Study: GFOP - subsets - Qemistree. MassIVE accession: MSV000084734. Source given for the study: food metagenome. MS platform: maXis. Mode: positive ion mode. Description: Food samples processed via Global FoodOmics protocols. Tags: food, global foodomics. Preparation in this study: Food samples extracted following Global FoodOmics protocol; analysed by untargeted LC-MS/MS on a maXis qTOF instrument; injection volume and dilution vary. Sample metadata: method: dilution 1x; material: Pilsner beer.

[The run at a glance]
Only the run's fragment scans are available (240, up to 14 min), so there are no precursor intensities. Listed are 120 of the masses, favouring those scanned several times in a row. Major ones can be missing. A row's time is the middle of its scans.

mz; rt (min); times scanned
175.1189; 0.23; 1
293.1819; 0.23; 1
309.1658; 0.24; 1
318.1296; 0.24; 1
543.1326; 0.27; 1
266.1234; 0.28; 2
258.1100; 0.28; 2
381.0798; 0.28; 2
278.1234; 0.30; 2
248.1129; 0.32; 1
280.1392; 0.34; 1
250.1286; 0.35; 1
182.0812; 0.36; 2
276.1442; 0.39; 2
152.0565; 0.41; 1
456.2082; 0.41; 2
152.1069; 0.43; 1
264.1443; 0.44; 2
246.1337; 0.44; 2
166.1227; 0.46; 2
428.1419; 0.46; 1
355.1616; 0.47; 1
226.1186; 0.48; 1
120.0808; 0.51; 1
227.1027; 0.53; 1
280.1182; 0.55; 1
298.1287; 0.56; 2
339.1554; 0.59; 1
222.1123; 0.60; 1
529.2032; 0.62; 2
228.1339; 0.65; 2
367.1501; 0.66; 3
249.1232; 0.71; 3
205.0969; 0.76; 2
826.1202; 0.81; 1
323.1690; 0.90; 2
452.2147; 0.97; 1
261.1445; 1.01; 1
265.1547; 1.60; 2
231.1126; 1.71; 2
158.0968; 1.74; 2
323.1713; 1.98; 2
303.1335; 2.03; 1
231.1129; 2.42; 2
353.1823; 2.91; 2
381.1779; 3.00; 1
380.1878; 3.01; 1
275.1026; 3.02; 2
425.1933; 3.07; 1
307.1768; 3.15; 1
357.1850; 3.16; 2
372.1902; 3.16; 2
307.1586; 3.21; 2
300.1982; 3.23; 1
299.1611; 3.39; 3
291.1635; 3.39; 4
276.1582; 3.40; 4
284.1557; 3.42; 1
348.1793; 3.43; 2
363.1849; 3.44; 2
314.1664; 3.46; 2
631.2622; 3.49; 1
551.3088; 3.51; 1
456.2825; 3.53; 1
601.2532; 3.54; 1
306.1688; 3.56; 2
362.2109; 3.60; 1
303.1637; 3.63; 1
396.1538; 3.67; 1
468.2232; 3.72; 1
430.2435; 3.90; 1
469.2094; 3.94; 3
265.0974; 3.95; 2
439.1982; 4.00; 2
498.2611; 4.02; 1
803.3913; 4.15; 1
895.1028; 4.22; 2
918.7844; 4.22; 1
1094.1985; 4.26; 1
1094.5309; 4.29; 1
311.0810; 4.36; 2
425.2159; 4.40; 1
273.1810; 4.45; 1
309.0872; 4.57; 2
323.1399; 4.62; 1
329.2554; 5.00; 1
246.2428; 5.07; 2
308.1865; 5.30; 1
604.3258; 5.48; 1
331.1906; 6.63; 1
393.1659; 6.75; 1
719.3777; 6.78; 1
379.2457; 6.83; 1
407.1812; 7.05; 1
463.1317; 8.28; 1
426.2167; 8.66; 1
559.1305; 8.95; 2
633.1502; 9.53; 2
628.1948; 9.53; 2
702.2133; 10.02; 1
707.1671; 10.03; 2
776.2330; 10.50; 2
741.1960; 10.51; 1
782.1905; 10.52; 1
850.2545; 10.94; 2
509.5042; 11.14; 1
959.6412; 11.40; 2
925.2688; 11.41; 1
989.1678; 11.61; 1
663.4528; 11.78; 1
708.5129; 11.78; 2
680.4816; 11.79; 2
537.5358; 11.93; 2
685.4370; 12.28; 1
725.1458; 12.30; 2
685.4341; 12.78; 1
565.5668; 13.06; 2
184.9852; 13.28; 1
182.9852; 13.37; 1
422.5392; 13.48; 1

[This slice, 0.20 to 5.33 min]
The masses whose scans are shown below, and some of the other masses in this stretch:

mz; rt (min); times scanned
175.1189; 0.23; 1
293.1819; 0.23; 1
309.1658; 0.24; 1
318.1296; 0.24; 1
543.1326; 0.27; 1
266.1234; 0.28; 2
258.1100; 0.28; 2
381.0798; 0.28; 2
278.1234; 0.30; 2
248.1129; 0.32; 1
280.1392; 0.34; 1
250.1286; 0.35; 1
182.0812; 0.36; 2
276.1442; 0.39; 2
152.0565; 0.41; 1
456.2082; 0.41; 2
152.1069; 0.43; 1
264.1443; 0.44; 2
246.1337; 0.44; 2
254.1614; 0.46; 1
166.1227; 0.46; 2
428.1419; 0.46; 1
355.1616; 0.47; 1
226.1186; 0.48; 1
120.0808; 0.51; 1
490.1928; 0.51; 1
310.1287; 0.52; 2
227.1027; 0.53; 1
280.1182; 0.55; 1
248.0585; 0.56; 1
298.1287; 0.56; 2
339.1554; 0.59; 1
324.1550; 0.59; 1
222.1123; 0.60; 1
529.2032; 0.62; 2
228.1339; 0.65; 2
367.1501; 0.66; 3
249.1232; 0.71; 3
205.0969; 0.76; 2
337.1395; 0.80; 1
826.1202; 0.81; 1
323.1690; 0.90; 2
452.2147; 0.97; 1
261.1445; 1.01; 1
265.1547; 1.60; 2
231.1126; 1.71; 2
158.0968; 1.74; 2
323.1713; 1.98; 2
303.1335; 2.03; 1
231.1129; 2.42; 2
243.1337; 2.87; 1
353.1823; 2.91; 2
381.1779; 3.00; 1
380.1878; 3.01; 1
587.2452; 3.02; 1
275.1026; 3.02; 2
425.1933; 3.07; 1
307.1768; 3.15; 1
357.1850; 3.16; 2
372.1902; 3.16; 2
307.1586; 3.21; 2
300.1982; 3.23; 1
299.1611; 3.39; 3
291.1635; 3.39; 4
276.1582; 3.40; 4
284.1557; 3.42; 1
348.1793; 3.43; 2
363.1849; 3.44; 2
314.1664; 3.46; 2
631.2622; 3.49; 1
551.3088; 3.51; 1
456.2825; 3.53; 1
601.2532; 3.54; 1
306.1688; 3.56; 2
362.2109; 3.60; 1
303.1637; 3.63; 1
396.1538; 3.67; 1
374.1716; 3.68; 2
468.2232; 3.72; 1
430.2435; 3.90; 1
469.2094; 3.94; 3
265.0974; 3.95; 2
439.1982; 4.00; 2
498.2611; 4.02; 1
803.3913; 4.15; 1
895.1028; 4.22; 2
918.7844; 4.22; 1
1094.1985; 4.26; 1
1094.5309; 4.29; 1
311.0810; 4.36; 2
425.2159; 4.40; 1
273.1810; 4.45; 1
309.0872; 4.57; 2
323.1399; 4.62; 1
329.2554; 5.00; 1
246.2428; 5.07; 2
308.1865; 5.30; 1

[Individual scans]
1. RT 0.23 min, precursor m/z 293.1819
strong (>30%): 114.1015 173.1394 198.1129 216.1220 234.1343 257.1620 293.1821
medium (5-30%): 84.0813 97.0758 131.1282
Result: Ion C11H25N4O5+, likely [M+H]+ of C11H24N4O5; structure open. Estimated probability 0.91.
Annotated peaks: 84.0813 = C5H10N+; 97.0758 = C5H9N2+; 131.1282 = C5H15N4+; 173.1394 = C7H17N4O+; 198.1129 = C10H16NO3+; 234.1343 = C10H20NO5+; 293.1821 = C11H25N4O5+ precursor
Ranked candidates for C11H24N4O5 [M+H]+: NC(N)=NCCCCNCC(=O)C(O)C(O)C(O)CO (in silico) (6%); NC(N)=NCCCCNC(C=O)C(O)C(O)C(O)CO (in silico) (5%); not listed (89%)

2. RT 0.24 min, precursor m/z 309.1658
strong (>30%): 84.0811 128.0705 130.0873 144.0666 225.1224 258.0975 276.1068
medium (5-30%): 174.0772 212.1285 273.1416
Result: Ion C12H25N2O7+, likely [M+H]+ of C12H24N2O7; structure open.

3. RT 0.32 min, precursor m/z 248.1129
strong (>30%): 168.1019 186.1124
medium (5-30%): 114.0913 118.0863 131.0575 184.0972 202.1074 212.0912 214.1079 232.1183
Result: The ion is C10H18NO6+. A better scan would help confirm this. Estimated probability 0.90.
Annotated peaks: 114.0913 = C6H12NO+; 118.0863 = C5H12NO2+; 168.1019 = C9H14NO2+; 184.0972 = C9H14NO3+; 186.1124 = C9H16NO3+; 202.1074 = C9H16NO4+; 212.0912 = C10H14NO4+

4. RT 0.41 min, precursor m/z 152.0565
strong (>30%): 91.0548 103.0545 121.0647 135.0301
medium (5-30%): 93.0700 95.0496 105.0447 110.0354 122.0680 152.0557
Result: The ion is C5H6N5O+. Some main peaks are unassigned, so the spectrum may be mixed.

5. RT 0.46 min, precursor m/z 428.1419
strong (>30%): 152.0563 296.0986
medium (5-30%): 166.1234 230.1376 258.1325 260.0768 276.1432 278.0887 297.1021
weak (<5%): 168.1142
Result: Ion C16H22N5O9+, likely [M+H]+ of C16H21N5O9; structure open. Estimated probability 0.86.
Annotated peaks: 166.1234 = C10H16NO+; 278.0887 = C11H12N5O4+; 296.0986 = C11H14N5O5+
Ranked candidates for C16H21N5O9 [M+H]+: O=C1OC(CO)C(O)CC1Nc1nc2c(ncn2C2OC(CO)C(O)C2O)c(=O)[nH]1 (17%); not listed (83%)

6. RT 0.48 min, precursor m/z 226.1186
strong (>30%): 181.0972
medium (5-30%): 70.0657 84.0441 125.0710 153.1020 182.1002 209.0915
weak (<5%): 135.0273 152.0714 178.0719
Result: Ion C10H16N3O3+, likely [M+H]+ of C10H15N3O3; structure open. Estimated probability 0.80. Class: Carboxylic acids and derivatives.
Annotated peaks: 70.0657 = C4H8N+; 84.0441 = C4H6NO+; 125.0710 = C6H9N2O+; 153.1020 = C8H13N2O+; 181.0972 = C9H13N2O2+; 209.0915 = C10H13N2O3+
Ranked candidates: NC(=O)CCC1NC(=O)C2CCCN2C1=O as [M+H]+ (in silico) (17%); NC(=O)C1CCC(=O)N2CCCC2C(=O)N1 as [M+H]+ (6%); 1,7-diazatricyclo[7.3.0.03,7]dodecane-2,6,8-trione, O=C1C2CCC(=O)N2C(=O)C2CCCN12 as [M+NH4]+ (3%); not listed (74%)

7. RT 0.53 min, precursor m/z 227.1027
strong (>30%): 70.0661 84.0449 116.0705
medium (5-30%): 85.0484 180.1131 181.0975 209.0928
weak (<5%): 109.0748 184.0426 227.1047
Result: [M+H]+ of PyroGlu-Pro (C10H14N2O4); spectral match. O=C1CCC(C(=O)N2CCCC2C(=O)O)N1.
Annotated peaks: 84.0449 = C4H6NO+ from *C1CCC(=O)N1; 116.0705 = C5H10NO2+; 181.0975 = C9H13N2O2+; 209.0928 = C10H13N2O3+; 227.1047 = C10H15N2O4+ precursor

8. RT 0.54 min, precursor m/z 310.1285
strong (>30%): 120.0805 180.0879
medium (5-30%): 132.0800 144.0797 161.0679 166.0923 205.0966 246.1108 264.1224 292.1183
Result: Tentative composition C15H20NO6+.

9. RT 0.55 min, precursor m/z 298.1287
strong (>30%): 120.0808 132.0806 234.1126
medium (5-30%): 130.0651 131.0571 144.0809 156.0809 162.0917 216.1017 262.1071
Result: Ion C14H20NO6+, likely [M+H]+ of C14H19NO6; structure open. Estimated probability 0.99.
Annotated peaks: 120.0808 = C8H10N+; 130.0651 = C9H8N+; 132.0806 = C9H10N+; 144.0809 = C10H10N+; 156.0809 = C11H10N+; 162.0917 = C10H12NO+; 216.1017 = C13H14NO2+; 234.1126 = C13H16NO3+; 262.1071 = C14H16NO4+
Ranked candidates for C14H19NO6 [M+H]+: O=C(O)C(Cc1ccccc1)NCC1(O)OCC(O)C1O (28%); O=CC(NC(Cc1ccccc1)C(=O)O)C(O)C(O)CO (in silico) (5%); O=C(O)C(Cc1ccccc1)N=CC(O)C(O)C(O)CO (in silico) (3%); not listed (64%)

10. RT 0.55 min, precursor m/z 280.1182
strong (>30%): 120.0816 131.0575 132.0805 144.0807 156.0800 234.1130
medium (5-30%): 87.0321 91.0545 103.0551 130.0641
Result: Elutes with scan 9, and together they fit one molecule, C14H19NO6, as [M+H]+ there and [M+H-H2O]+ here. That would make the ion C14H18NO5+.
Annotated peaks: 91.0545 = C7H7+; 103.0551 = C8H7+; 120.0816 = C8H10N+; 130.0641 = C9H8N+; 132.0805 = C9H10N+; 144.0807 = C10H10N+; 156.0800 = C11H10N+; 234.1130 = C13H16NO3+

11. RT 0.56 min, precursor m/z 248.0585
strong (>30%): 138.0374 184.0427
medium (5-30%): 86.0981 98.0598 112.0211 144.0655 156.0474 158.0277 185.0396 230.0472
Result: Tentative composition C9H14NO5S+. Estimated probability 0.67. Class: Carboxylic acids and derivatives.
Annotated peaks: 98.0598 = C5H8NO+; 112.0211 = C5H6NS+; 138.0374 = C7H8NS+; 144.0655 = C6H10NO3+; 156.0474 = C7H10NOS+; 158.0277 = C6H8NO2S+; 184.0427 = C8H10NO2S+; 230.0472 = C9H12NO4S+

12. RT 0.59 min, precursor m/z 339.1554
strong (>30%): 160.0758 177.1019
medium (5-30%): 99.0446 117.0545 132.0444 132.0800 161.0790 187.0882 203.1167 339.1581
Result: Ion C16H23N2O6+, likely [M+H]+ of C16H22N2O6; structure open. Estimated probability 0.92.
Annotated peaks: 99.0446 = C5H7O2+; 117.0545 = C5H9O3+; 132.0444 = C8H6NO+; 132.0800 = C9H10N+; 160.0758 = C10H10NO+; 177.1019 = C10H13N2O+; 339.1581 = C16H23N2O6+ precursor
Ranked candidates for C16H22N2O6 [M+H]+: Desoxyfructo-serotonin, O=C(CNCCc1c[nH]c2ccc(O)cc12)C(O)C(O)C(O)CO (12%); O=C(NCCc1c[nH]c2ccc(O)cc12)C(O)CC(O)C(O)CO (in silico) (5%); Oc1ccc2[nH]cc(CCNCC3(O)OCC(O)C(O)C3O)c2c1 (3%); not listed (80%)

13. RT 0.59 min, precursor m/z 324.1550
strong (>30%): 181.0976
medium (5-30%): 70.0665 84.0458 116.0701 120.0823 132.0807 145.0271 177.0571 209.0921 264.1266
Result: Ion C15H22N3O5+, likely [M+H]+ of C15H21N3O5; structure open. Estimated probability 0.87.
Annotated peaks: 116.0701 = C5H10NO2+; 132.0807 = C9H10N+; 177.0571 = C13H7N+•; 181.0976 = C9H13N2O2+; 209.0921 = C10H13N2O3+
Ranked candidates: O=C1CCC(C(=O)N2CCCC2C(=O)N2CCCC2C(=O)O)N1 as [M+H]+ (in silico) (15%); Glu-Pro-Pro, NC(CCC(=O)O)C(=O)N1CCCC1C(=O)N1CCCC1C(=O)O as [M+H-H2O]+ (6%); not listed (79%)

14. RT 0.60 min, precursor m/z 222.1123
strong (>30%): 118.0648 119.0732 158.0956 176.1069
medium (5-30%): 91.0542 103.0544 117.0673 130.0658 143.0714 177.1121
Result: [M+H]+ of C12H15NO3; best candidate, uncertain: 2-(2-oxopropylamino)-3-phenylpropanoic acid, CC(=O)CNC(Cc1ccccc1)C(=O)O. Estimated probability 0.63. Class: Carboxylic acids and derivatives.
Annotated peaks: 91.0542 = C7H7+; 103.0544 = C8H7+; 118.0648 = C8H8N+; 119.0732 = C8H9N+•; 130.0658 = C9H8N+; 158.0956 = C11H12N+; 176.1069 = C11H14NO+
Ranked candidates for C12H15NO3 [M+H]+: 2-(2-oxopropylamino)-3-phenylpropanoic acid, CC(=O)CNC(Cc1ccccc1)C(=O)O (63%); not listed (37%)

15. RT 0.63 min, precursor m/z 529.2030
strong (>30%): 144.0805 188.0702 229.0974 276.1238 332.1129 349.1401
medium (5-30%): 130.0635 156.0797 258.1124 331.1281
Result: Ion C23H33N2O12+, likely [M+H]+ of C23H32N2O12; structure open. Estimated probability 0.99.
Annotated peaks: 144.0805 = C10H10N+; 156.0797 = C11H10N+; 188.0702 = C11H10NO2+; 229.0974 = C13H13N2O2+; 258.1124 = C15H16NO3+; 276.1238 = C15H18NO4+; 331.1281 = C17H19N2O5+; 332.1129 = C17H18NO6+; 349.1401 = C17H21N2O6+

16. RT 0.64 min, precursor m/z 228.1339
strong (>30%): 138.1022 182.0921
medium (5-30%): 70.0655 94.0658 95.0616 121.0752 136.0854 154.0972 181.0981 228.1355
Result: Tentative composition C10H18N3O3+. Estimated probability 0.88.
Annotated peaks: 70.0655 = C4H8N+; 94.0658 = C6H8N+; 121.0752 = C7H9N2+; 138.1022 = C7H12N3+; 154.0972 = C7H12N3O+; 181.0981 = C9H13N2O2+; 182.0921 = C8H12N3O2+; 228.1355 = C10H18N3O3+ precursor

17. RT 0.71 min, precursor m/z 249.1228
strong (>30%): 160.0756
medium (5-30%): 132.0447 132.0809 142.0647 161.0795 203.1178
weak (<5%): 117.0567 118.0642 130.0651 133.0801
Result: Ion C13H17N2O3+, likely [M+H]+ of C13H16N2O3; structure open. Estimated probability 0.88.
Annotated peaks: 118.0642 = C8H8N+; 132.0447 = C8H6NO+; 132.0809 = C9H10N+; 142.0647 = C10H8N+; 160.0756 = C10H10NO+; 203.1178 = C12H15N2O+
Ranked candidates for C13H16N2O3 [M+H]+: CC(NCCc1c[nH]c2ccc(O)cc12)C(=O)O (13%); CC(O)C(=O)NCCc1c[nH]c2ccc(O)cc12 (in silico) (7%); not listed (80%)

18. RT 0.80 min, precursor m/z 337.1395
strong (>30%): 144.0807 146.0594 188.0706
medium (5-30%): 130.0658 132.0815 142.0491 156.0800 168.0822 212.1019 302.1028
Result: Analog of 1-beta-D-Glucopyranosyl-L-tryptophan (NC(Cc1cn(C2OC(CO)C(O)C(O)C2O)c2ccccc12)C(=O)O); mass difference -30.0106, -CH2O. That gives C16H20N2O6 ([M+H]+). Treat the relationship as a lead only.
Annotated peaks: 130.0658 = C9H8N+; 132.0815 = C9H10N+; 142.0491 = C6H8NO3+; 144.0807 = C10H10N+; 146.0594 = C9H8NO+; 156.0800 = C11H10N+; 188.0706 = C11H10NO2+; 302.1028 = C16H16NO5+

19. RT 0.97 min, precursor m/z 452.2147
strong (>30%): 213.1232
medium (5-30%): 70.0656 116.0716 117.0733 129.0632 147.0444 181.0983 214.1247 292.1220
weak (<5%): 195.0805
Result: Ion C20H30N5O7+, likely [M+H]+ of C20H29N5O7; structure open. Estimated probability 0.97.
Annotated peaks: 70.0656 = C4H8N+; 147.0444 = C9H7O2+; 195.0805 = C14H11O+; 213.1232 = C10H17N2O3+
Ranked candidates for C20H29N5O7 [M+H]+: NC(=O)CCC(NC(=O)C1CCC(=O)N1)C(=O)N1CCCC1C(=O)N1CCCC1C(=O)O (in silico) (21%); not listed (79%)

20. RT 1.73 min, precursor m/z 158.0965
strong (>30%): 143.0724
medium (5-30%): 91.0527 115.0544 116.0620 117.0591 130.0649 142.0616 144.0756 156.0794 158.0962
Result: The ion is C11H12N+. Possibly formed in the source. Estimated probability 1.00.
Annotated peaks: 115.0544 = C9H7+; 130.0649 = C9H8N+; 143.0724 = C10H9N+•; 158.0962 = C11H12N+ precursor

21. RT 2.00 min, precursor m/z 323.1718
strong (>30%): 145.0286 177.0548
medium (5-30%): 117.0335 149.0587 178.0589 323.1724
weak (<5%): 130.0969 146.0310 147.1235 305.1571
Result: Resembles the [M+H]+ spectrum of Feruloyl agmatine (COc1cc(C=CC(=O)NCCCCN=C(N)N)ccc1O, m/z 307.1765); the precursor differs by +O. So [M+H]+ of C15H22N4O4. Likely change: an extra oxygen (hydroxylated or oxidized form). The scaffold is a hypothesis.
Annotated peaks: 117.0335 = C8H5O+; 130.0969 = C5H12N3O+; 145.0286 = C9H5O2+; 147.1235 = C5H15N4O+; 177.0548 = C10H9O3+; 323.1724 = C15H23N4O4+ precursor

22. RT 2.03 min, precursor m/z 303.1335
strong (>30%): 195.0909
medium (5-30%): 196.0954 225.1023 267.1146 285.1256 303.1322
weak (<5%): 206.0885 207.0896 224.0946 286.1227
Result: [M+H]+ of C16H18N2O4; best candidate, uncertain: Aspergillspin B, OCC(O)C(O)CC(O)c1nccc2c1[nH]c1ccccc12. Estimated probability 0.63.
Annotated peaks: 195.0909 = C13H11N2+; 225.1023 = C14H13N2O+; 303.1322 = C16H19N2O4+ precursor
Ranked candidates for C16H18N2O4 [M+H]+: Aspergillspin B, OCC(O)C(O)CC(O)c1nccc2c1[nH]c1ccccc12 (63%); not listed (37%)

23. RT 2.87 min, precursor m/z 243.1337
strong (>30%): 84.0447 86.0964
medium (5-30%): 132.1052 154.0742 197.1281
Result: The ion is C11H19N2O4+. Estimated probability 1.00.
Annotated peaks: 84.0447 = C4H6NO+; 86.0964 = C5H12N+; 197.1281 = C10H17N2O2+

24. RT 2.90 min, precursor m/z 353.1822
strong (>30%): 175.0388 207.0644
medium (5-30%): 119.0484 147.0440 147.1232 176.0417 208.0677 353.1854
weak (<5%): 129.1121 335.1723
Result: Ion C16H25N4O5+, likely [M+H]+ of C16H24N4O5; structure open. Estimated probability 0.99.
Annotated peaks: 119.0484 = C8H7O+; 147.0440 = C9H7O2+; 147.1232 = C5H15N4O+; 175.0388 = C10H7O3+; 207.0644 = C11H11O4+; 335.1723 = C16H23N4O4+; 353.1854 = C16H25N4O5+ precursor
Ranked candidates for C16H24N4O5 [M+H]+: COc1cc(C=CC(=O)NCCC(O)CN=C(N)N)cc(OC)c1O (in silico) (15%); COc1cc(C=CC(=O)NCC(O)CCN=C(N)N)cc(OC)c1O (in silico) (3%); not listed (82%)

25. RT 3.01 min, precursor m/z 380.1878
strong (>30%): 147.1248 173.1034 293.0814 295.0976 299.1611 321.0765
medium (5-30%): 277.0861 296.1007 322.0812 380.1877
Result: Fragments with one fitting formula: 173.1034 C6H13N4O2+. No formula scored well. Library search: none.

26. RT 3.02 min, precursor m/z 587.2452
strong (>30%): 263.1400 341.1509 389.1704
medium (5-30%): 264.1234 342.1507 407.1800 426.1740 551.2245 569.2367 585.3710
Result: Tentative composition C26H39N2O13+. Estimated probability 0.61.
Annotated peaks: 263.1400 = C14H19N2O3+; 264.1234 = C14H18NO4+; 389.1704 = C20H25N2O6+; 407.1800 = C20H27N2O7+; 426.1740 = C20H28NO9+; 551.2245 = C26H35N2O11+

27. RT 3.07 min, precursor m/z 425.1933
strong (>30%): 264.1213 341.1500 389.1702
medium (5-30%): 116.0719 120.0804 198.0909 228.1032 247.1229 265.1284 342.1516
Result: Ion C20H29N2O8+, likely [M+H]+ of C20H28N2O8; structure open. Estimated probability 0.98.
Annotated peaks: 120.0804 = C8H10N+; 198.0909 = C13H12NO+; 247.1229 = C17H15N2+; 265.1284 = C11H21O7+; 341.1500 = C19H21N2O4+; 389.1702 = C20H25N2O6+
Ranked candidates for C20H28N2O8 [M+H]+: O=C(CNC(Cc1ccccc1)C(=O)N1CCCC1C(=O)O)C(O)C(O)C(O)CO (in silico) (19%); O=C(O)C1CCCN1C(=O)C(Cc1ccccc1)NCC1(O)OC(CO)C(O)C1O (in silico) (4%); not listed (77%)

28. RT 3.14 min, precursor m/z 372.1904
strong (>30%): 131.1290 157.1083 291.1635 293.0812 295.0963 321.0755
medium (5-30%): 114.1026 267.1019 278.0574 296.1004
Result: Fragments with one fitting formula: 157.1083 C6H13N4O+, 131.1290 C5H15N4+, 114.1026 C5H12N3+. No formula scored well. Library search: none.

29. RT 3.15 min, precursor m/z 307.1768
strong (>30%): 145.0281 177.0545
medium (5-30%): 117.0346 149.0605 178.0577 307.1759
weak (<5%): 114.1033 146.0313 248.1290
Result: [M+H]+, C15H22N4O3, COc1cc(C=CC(=O)NCCCCN=C(N)N)ccc1O, Feruloyl agmatine [level 2].
Annotated peaks: 114.1033 = C5H12N3+ from *CCCCN=C(N)N; 145.0281 = C9H5O2+; 149.0605 = C9H9O2+ from *C=Cc1ccc(O)c(OC)c1; 177.0545 = C10H9O3+ feruloyl acylium; 248.1290 = C14H18NO3+ from *CCCCNC(=O)C=Cc1ccc(O)c(OC)c1; 307.1759 = C15H23N4O3+ precursor

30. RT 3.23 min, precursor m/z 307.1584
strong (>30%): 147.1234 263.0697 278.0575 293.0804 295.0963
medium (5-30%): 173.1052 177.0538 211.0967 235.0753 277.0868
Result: Reads as metal adduct ion. Estimated probability 0.56.

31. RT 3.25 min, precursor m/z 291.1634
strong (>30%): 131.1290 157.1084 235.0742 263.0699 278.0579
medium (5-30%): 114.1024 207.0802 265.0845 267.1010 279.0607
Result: Fragments with one fitting formula: 131.1290 C5H15N4+, 114.1024 C5H12N3+. No formula scored well. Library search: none.

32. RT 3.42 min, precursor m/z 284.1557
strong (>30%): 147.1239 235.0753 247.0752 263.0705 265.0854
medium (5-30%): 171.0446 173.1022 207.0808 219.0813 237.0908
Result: Fragments with one fitting formula: 147.1239 C5H15N4O+. No formula scored well. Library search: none.

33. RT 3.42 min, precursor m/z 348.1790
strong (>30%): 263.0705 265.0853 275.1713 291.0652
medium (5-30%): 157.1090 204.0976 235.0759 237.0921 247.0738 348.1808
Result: No formula scored well. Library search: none.

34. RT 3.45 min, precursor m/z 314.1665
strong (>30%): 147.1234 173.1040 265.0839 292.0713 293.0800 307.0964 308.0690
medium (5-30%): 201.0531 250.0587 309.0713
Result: Fragments with one fitting formula: 147.1234 C5H15N4O+. No formula scored well. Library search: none.

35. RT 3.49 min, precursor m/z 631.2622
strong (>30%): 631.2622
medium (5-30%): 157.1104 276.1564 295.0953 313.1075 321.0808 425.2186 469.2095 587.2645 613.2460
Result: Losses from the precursor: C6H10O5 to 469.2095. No formula scored well. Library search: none.

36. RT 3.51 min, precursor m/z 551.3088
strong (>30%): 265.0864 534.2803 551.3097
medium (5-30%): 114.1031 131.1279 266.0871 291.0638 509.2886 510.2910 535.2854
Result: [M+H]+ of C28H38N8O4; best candidate, uncertain: Hordatine A, NC(N)=NCCCCNC(=O)C=Cc1ccc2c(c1)C(C(=O)NCCCCN=C(N)N)C(c1ccc(O)cc1)O2. Estimated probability 0.65. Class: 2-arylbenzofuran flavonoids.
Annotated peaks: 114.1031 = C5H12N3+; 265.0864 = C17H13O3+; 291.0638 = C16H9N3O3+•; 509.2886 = C27H37N6O4+; 534.2803 = C28H36N7O4+; 551.3097 = C28H39N8O4+ precursor
Ranked candidates for C28H38N8O4 [M+H]+: Hordatine A, NC(N)=NCCCCNC(=O)C=Cc1ccc2c(c1)C(C(=O)NCCCCN=C(N)N)C(c1ccc(O)cc1)O2 (65%); NNC=NCCCCNC(=O)C=Cc1ccc2c(c1)C(C(=O)NCCCCN=CNN)C(c1ccc(O)cc1)O2 (4%); not listed (31%)

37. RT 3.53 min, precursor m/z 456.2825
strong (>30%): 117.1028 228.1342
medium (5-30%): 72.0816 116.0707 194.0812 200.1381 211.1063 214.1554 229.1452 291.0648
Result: Ion C21H38N5O6+, likely [M+H]+ of C21H37N5O6; structure open. Estimated probability 0.97.
Annotated peaks: 72.0816 = C4H10N+; 116.0707 = C5H10NO2+; 117.1028 = C5H13N2O+; 194.0812 = C10H12NO3+; 211.1063 = C8H13N5O2+•; 214.1554 = C10H20N3O2+; 228.1342 = C10H18N3O3+; 229.1452 = C13H17N4+
Ranked candidates for C21H37N5O6 [M+H]+: CCC(C)C(NC(=O)C(CCC(N)=O)NC(=O)C(N)C(C)C)C(=O)N1CCCC1C(=O)O (in silico) (8%); CC(C)CC(NC(=O)C(CCC(N)=O)NC(=O)C(N)C(C)C)C(=O)N1CCCC1C(=O)O (in silico) (5%); not listed (87%)

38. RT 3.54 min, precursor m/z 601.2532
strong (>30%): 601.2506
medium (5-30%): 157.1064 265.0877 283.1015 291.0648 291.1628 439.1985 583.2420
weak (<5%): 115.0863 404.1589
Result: Best formula C27H33FN8O7 as [M+H]+; not identified further.
Annotated peaks: 115.0863 = C5H11N2O+; 283.1015 = C9H13N7O4+•; 583.2420 = C27H32FN8O6+; 601.2506 = C27H34FN8O7+ precursor

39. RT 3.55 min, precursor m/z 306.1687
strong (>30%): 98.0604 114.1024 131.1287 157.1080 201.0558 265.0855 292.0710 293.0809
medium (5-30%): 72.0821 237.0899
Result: Fragments with one fitting formula: 157.1080 C6H13N4O+, 131.1287 C5H15N4+, 114.1024 C5H12N3+, 98.0604 C5H8NO+. No formula scored well. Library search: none.

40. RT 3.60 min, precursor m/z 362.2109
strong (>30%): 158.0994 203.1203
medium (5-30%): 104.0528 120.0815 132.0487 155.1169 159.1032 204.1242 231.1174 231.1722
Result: Ion C16H32N3O4S+, likely [M+H]+ of C16H31N3O4S; structure open. Estimated probability 0.98.
Annotated peaks: 104.0528 = C4H10NS+; 120.0815 = C8H10N+; 132.0487 = C5H10NOS+; 155.1169 = C8H15N2O+; 158.0994 = C8H16NS+; 203.1203 = C9H19N2OS+

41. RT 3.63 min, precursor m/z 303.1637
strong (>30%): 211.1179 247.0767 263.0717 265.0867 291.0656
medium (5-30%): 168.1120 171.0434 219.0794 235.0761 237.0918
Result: No formula scored well. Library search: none.

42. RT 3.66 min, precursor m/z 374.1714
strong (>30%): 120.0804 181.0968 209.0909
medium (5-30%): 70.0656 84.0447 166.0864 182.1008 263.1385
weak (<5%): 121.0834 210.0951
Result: Ion C19H24N3O5+, likely [M+H]+ of C19H23N3O5; structure open. Estimated probability 0.74.
Annotated peaks: 70.0656 = C4H8N+; 84.0447 = C4H6NO+; 120.0804 = C8H10N+; 166.0864 = C9H12NO2+; 181.0968 = C9H13N2O2+; 263.1385 = C14H19N2O3+
Ranked candidates for C19H23N3O5 [M+H]+: O=C1CCC(C(=O)N2CCCC2C(=O)NC(Cc2ccccc2)C(=O)O)N1 (in silico) (12%); O=C1CCC(C(=O)NC(Cc2ccccc2)C(=O)N2CCCC2C(=O)O)N1 (5%); not listed (83%)

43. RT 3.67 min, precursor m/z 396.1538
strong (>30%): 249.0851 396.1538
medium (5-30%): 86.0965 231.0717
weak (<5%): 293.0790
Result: Comes out with scan 42, and together they fit one molecule, C19H23N3O5, as [M+H]+ there and [M+Na]+ here. The ion is then C19H23N3NaO5+.
Annotated peaks: 86.0965 = C5H12N+; 249.0851 = C10H14N2NaO4+; 293.0790 = C16H14NaO4+; 396.1538 = C19H23N3NaO5+ precursor

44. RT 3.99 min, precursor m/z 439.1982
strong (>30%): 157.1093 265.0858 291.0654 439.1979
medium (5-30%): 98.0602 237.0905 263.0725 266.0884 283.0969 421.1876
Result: Tentatively NC(N)=NCCCCNC(=O)C1c2cc(C=CC(=O)O)ccc2OC1c1ccc(O)cc1 or a related isomer (C23H26N4O5, [M+H]+). Estimated probability 0.51.
Annotated peaks: 98.0602 = C5H8NO+; 237.0905 = C16H13O2+; 265.0858 = C17H13O3+; 283.0969 = C17H15O4+; 291.0654 = C18H11O4+; 421.1876 = C23H25N4O4+; 439.1979 = C23H27N4O5+ precursor
Ranked candidates for C23H26N4O5 [M+H]+: NC(N)=NCCCCNC(=O)C1c2cc(C=CC(=O)O)ccc2OC1c1ccc(O)cc1 (38%); NC(N)=NCCCCNC(=O)C=Cc1ccc2c(c1)C(C(=O)O)C(c1ccc(O)cc1)O2 (7%); N=C(N)NCCCCNC(=O)C1C(=Cc2ccc(O)cc2)C(=O)OC1c1ccc(O)cc1 (in silico) (3%); not listed (52%)

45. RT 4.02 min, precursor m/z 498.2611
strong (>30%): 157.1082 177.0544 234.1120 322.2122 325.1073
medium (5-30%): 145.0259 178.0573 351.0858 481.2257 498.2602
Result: Ion C27H36N3O6+, likely [M+H]+ of C27H35N3O6; structure open. Estimated probability 0.94.
Annotated peaks: 177.0544 = C10H9O3+; 234.1120 = C13H16NO3+; 322.2122 = C17H28N3O3+; 325.1073 = C19H17O5+; 498.2602 = C27H36N3O6+ precursor
Ranked candidates for C27H35N3O6 [M+H]+: COc1cc(C=CC(=O)NCCCCN(CCCN)C(=O)C=Cc2ccc(O)c(OC)c2)ccc1O (24%); Di-feruloyl-spermidine, COc1cc(C=CC(=O)NCCCCNCCCNC(=O)C=Cc2ccc(O)c(OC)c2)ccc1O (11%); COc1cc(C=CC(=O)NCCCN(CCCCN)C(=O)C=Cc2ccc(O)c(OC)c2)ccc1O (10%); not listed (55%)

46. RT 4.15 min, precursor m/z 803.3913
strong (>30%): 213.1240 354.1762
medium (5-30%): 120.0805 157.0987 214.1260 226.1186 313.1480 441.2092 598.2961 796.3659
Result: Fragments with one fitting formula: 120.0805 C8H10N+. Commonly read as 120.0805 (phenylalanine immonium), though other structures fit. No formula scored well. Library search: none.

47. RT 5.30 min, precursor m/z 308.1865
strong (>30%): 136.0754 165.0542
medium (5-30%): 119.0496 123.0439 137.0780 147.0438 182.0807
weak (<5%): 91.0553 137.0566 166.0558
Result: Level 2: Tyr-C8:0 | C17H25NO4 | [M+H]+ | CCCCCCCC(=O)NC(Cc1ccc(O)cc1)C(=O)O.
Annotated peaks: 119.0496 = C8H7O+; 123.0439 = C7H7O2+; 136.0754 = C8H10NO+ tyrosine immonium; 147.0438 = C9H7O2+; 165.0542 = C9H9O3+ from *C(Cc1ccc(O)cc1)C(=O)O; 182.0807 = C9H12NO3+ from *NC(Cc1ccc(O)cc1)C(=O)O

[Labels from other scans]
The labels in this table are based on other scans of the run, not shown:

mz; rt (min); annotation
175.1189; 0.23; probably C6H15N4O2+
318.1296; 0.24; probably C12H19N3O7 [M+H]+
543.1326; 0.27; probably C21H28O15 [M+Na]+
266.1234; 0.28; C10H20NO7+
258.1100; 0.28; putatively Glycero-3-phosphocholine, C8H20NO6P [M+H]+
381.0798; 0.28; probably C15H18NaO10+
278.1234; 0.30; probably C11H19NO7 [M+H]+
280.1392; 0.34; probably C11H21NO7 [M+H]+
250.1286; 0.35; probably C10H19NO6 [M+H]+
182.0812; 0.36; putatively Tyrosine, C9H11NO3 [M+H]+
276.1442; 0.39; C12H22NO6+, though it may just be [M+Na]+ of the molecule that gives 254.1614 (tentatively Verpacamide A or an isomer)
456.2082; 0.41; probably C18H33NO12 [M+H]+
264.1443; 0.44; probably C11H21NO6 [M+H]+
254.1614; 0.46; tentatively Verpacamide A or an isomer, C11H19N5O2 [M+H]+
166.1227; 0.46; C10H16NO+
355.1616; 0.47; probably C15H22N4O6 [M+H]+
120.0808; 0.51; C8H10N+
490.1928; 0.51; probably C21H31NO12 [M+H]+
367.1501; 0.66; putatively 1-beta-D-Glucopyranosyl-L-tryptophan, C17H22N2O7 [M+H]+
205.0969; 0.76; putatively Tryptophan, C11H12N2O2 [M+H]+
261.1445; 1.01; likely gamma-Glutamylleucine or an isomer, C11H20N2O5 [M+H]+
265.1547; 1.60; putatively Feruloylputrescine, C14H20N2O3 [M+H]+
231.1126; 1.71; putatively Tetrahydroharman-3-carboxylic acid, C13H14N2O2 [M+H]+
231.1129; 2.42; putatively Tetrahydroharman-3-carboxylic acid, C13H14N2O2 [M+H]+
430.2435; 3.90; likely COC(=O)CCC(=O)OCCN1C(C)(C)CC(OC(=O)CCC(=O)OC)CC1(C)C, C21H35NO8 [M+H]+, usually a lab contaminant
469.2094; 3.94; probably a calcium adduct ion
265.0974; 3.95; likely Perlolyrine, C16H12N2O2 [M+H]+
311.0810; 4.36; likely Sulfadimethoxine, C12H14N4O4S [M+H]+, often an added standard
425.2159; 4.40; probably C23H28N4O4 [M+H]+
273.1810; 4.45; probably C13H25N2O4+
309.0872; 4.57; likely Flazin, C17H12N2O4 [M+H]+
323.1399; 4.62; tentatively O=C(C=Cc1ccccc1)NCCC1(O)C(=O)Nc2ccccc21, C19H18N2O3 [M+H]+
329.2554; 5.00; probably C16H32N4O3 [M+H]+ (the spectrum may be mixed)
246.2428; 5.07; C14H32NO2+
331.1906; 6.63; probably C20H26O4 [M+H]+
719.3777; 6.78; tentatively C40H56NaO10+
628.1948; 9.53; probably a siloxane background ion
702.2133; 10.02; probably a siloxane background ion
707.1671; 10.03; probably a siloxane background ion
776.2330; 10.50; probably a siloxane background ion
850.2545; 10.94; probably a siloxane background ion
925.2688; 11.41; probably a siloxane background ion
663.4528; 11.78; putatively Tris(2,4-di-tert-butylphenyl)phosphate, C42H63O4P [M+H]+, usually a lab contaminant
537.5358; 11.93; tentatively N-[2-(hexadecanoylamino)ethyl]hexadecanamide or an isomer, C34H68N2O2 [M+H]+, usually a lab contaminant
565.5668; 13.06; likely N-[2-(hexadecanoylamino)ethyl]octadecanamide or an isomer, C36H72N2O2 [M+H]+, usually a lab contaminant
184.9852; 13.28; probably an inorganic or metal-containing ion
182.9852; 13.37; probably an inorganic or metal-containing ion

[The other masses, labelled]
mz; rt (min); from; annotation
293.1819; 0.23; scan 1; probably C11H24N4O5 [M+H]+
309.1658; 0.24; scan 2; probably C12H24N2O7 [M+H]+
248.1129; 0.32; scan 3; probably C10H18NO6+
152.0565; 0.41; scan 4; probably C5H6N5O+ (the spectrum may be mixed)
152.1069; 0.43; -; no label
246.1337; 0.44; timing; probably [M+H-H2O]+ of the molecule that gives 264.1443 (C11H21NO6)
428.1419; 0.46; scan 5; probably C16H21N5O9 [M+H]+
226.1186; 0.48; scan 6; probably C10H15N3O3 [M+H]+
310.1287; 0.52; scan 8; tentatively C15H20NO6+
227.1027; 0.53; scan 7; putatively PyroGlu-Pro, C10H14N2O4 [M+H]+
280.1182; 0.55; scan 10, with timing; probably [M+H-H2O]+ of the molecule that gives 298.1287 (C14H19NO6)
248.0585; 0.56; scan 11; tentatively C9H14NO5S+
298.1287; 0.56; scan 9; probably C14H19NO6 [M+H]+
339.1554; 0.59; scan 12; probably C16H22N2O6 [M+H]+
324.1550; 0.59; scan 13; probably C15H21N3O5 [M+H]+
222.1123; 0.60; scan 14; tentatively 2-(2-oxopropylamino)-3-phenylpropanoic acid, C12H15NO3 [M+H]+
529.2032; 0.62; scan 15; probably C23H32N2O12 [M+H]+
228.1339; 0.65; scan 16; tentatively C10H18N3O3+
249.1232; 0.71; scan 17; probably C13H16N2O3 [M+H]+
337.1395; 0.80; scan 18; probably C16H20N2O6 [M+H]+
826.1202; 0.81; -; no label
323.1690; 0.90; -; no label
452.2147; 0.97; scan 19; probably C20H29N5O7 [M+H]+
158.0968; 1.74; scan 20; C11H12N+
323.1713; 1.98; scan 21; probably C15H22N4O4 [M+H]+
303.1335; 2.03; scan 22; tentatively Aspergillspin B, C16H18N2O4 [M+H]+
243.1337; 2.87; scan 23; C11H19N2O4+
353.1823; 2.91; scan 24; probably C16H24N4O5 [M+H]+
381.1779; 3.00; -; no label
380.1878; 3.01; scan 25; no label
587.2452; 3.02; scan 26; tentatively C26H39N2O13+
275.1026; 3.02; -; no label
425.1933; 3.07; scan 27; probably C20H28N2O8 [M+H]+
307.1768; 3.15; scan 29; putatively Feruloyl agmatine, C15H22N4O3 [M+H]+
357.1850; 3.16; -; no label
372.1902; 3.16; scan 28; no label
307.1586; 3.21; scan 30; probably a metal adduct ion
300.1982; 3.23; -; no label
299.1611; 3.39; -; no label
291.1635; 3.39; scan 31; no label
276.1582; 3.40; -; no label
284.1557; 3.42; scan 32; no label
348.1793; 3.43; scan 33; no label
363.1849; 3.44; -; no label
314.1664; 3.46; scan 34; no label
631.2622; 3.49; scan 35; no label
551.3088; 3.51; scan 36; tentatively Hordatine A, C28H38N8O4 [M+H]+
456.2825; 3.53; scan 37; probably C21H37N5O6 [M+H]+
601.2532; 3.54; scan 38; probably C27H33FN8O7 [M+H]+
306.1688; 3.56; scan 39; no label
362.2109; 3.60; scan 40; probably C16H31N3O4S [M+H]+
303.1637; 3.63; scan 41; no label
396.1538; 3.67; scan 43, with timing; probably [M+Na]+ of the molecule that gives 374.1716 (C19H23N3O5)
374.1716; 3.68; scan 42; probably C19H23N3O5 [M+H]+
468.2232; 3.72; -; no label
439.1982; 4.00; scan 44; tentatively NC(N)=NCCCCNC(=O)C1c2cc(C=CC(=O)O)ccc2OC1c1ccc(O)cc1 or an isomer, C23H26N4O5 [M+H]+
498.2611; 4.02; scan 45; probably C27H35N3O6 [M+H]+
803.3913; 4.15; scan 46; no label
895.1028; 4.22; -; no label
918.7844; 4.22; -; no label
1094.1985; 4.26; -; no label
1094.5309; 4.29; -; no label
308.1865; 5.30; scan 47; putatively Tyr-C8:0, C17H25NO4 [M+H]+
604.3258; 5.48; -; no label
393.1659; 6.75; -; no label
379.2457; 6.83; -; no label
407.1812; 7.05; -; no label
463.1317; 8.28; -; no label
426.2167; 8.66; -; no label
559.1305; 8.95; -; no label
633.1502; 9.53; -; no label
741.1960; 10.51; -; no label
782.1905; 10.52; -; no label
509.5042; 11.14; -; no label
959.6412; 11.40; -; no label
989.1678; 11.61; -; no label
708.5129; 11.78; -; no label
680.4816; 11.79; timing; probably [M+NH4]+ of the molecule that gives 663.4528 (putatively Tris(2,4-di-tert-butylphenyl)phosphate), usually a lab contaminant
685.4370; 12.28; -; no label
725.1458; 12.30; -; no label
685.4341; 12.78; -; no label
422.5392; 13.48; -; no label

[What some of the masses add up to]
- At 0.44 min, 2 masses probably come from one molecule, C11H21NO6: 264.1443 [M+H]+ and 246.1337 [M+H-H2O]+.
- At 0.56 min, 2 masses probably come from one molecule, C14H19NO6: 298.1287 [M+H]+ and 280.1182 [M+H-H2O]+.
- At 3.68 min, 2 masses probably come from one molecule, C19H23N3O5: 374.1716 [M+H]+ and 396.1538 [M+Na]+.
- At 11.78 min, 2 masses probably come from one molecule, putatively Tris(2,4-di-tert-butylphenyl)phosphate (C42H63O4P), usually a lab contaminant: 663.4528 [M+H]+ and 680.4816 [M+NH4]+.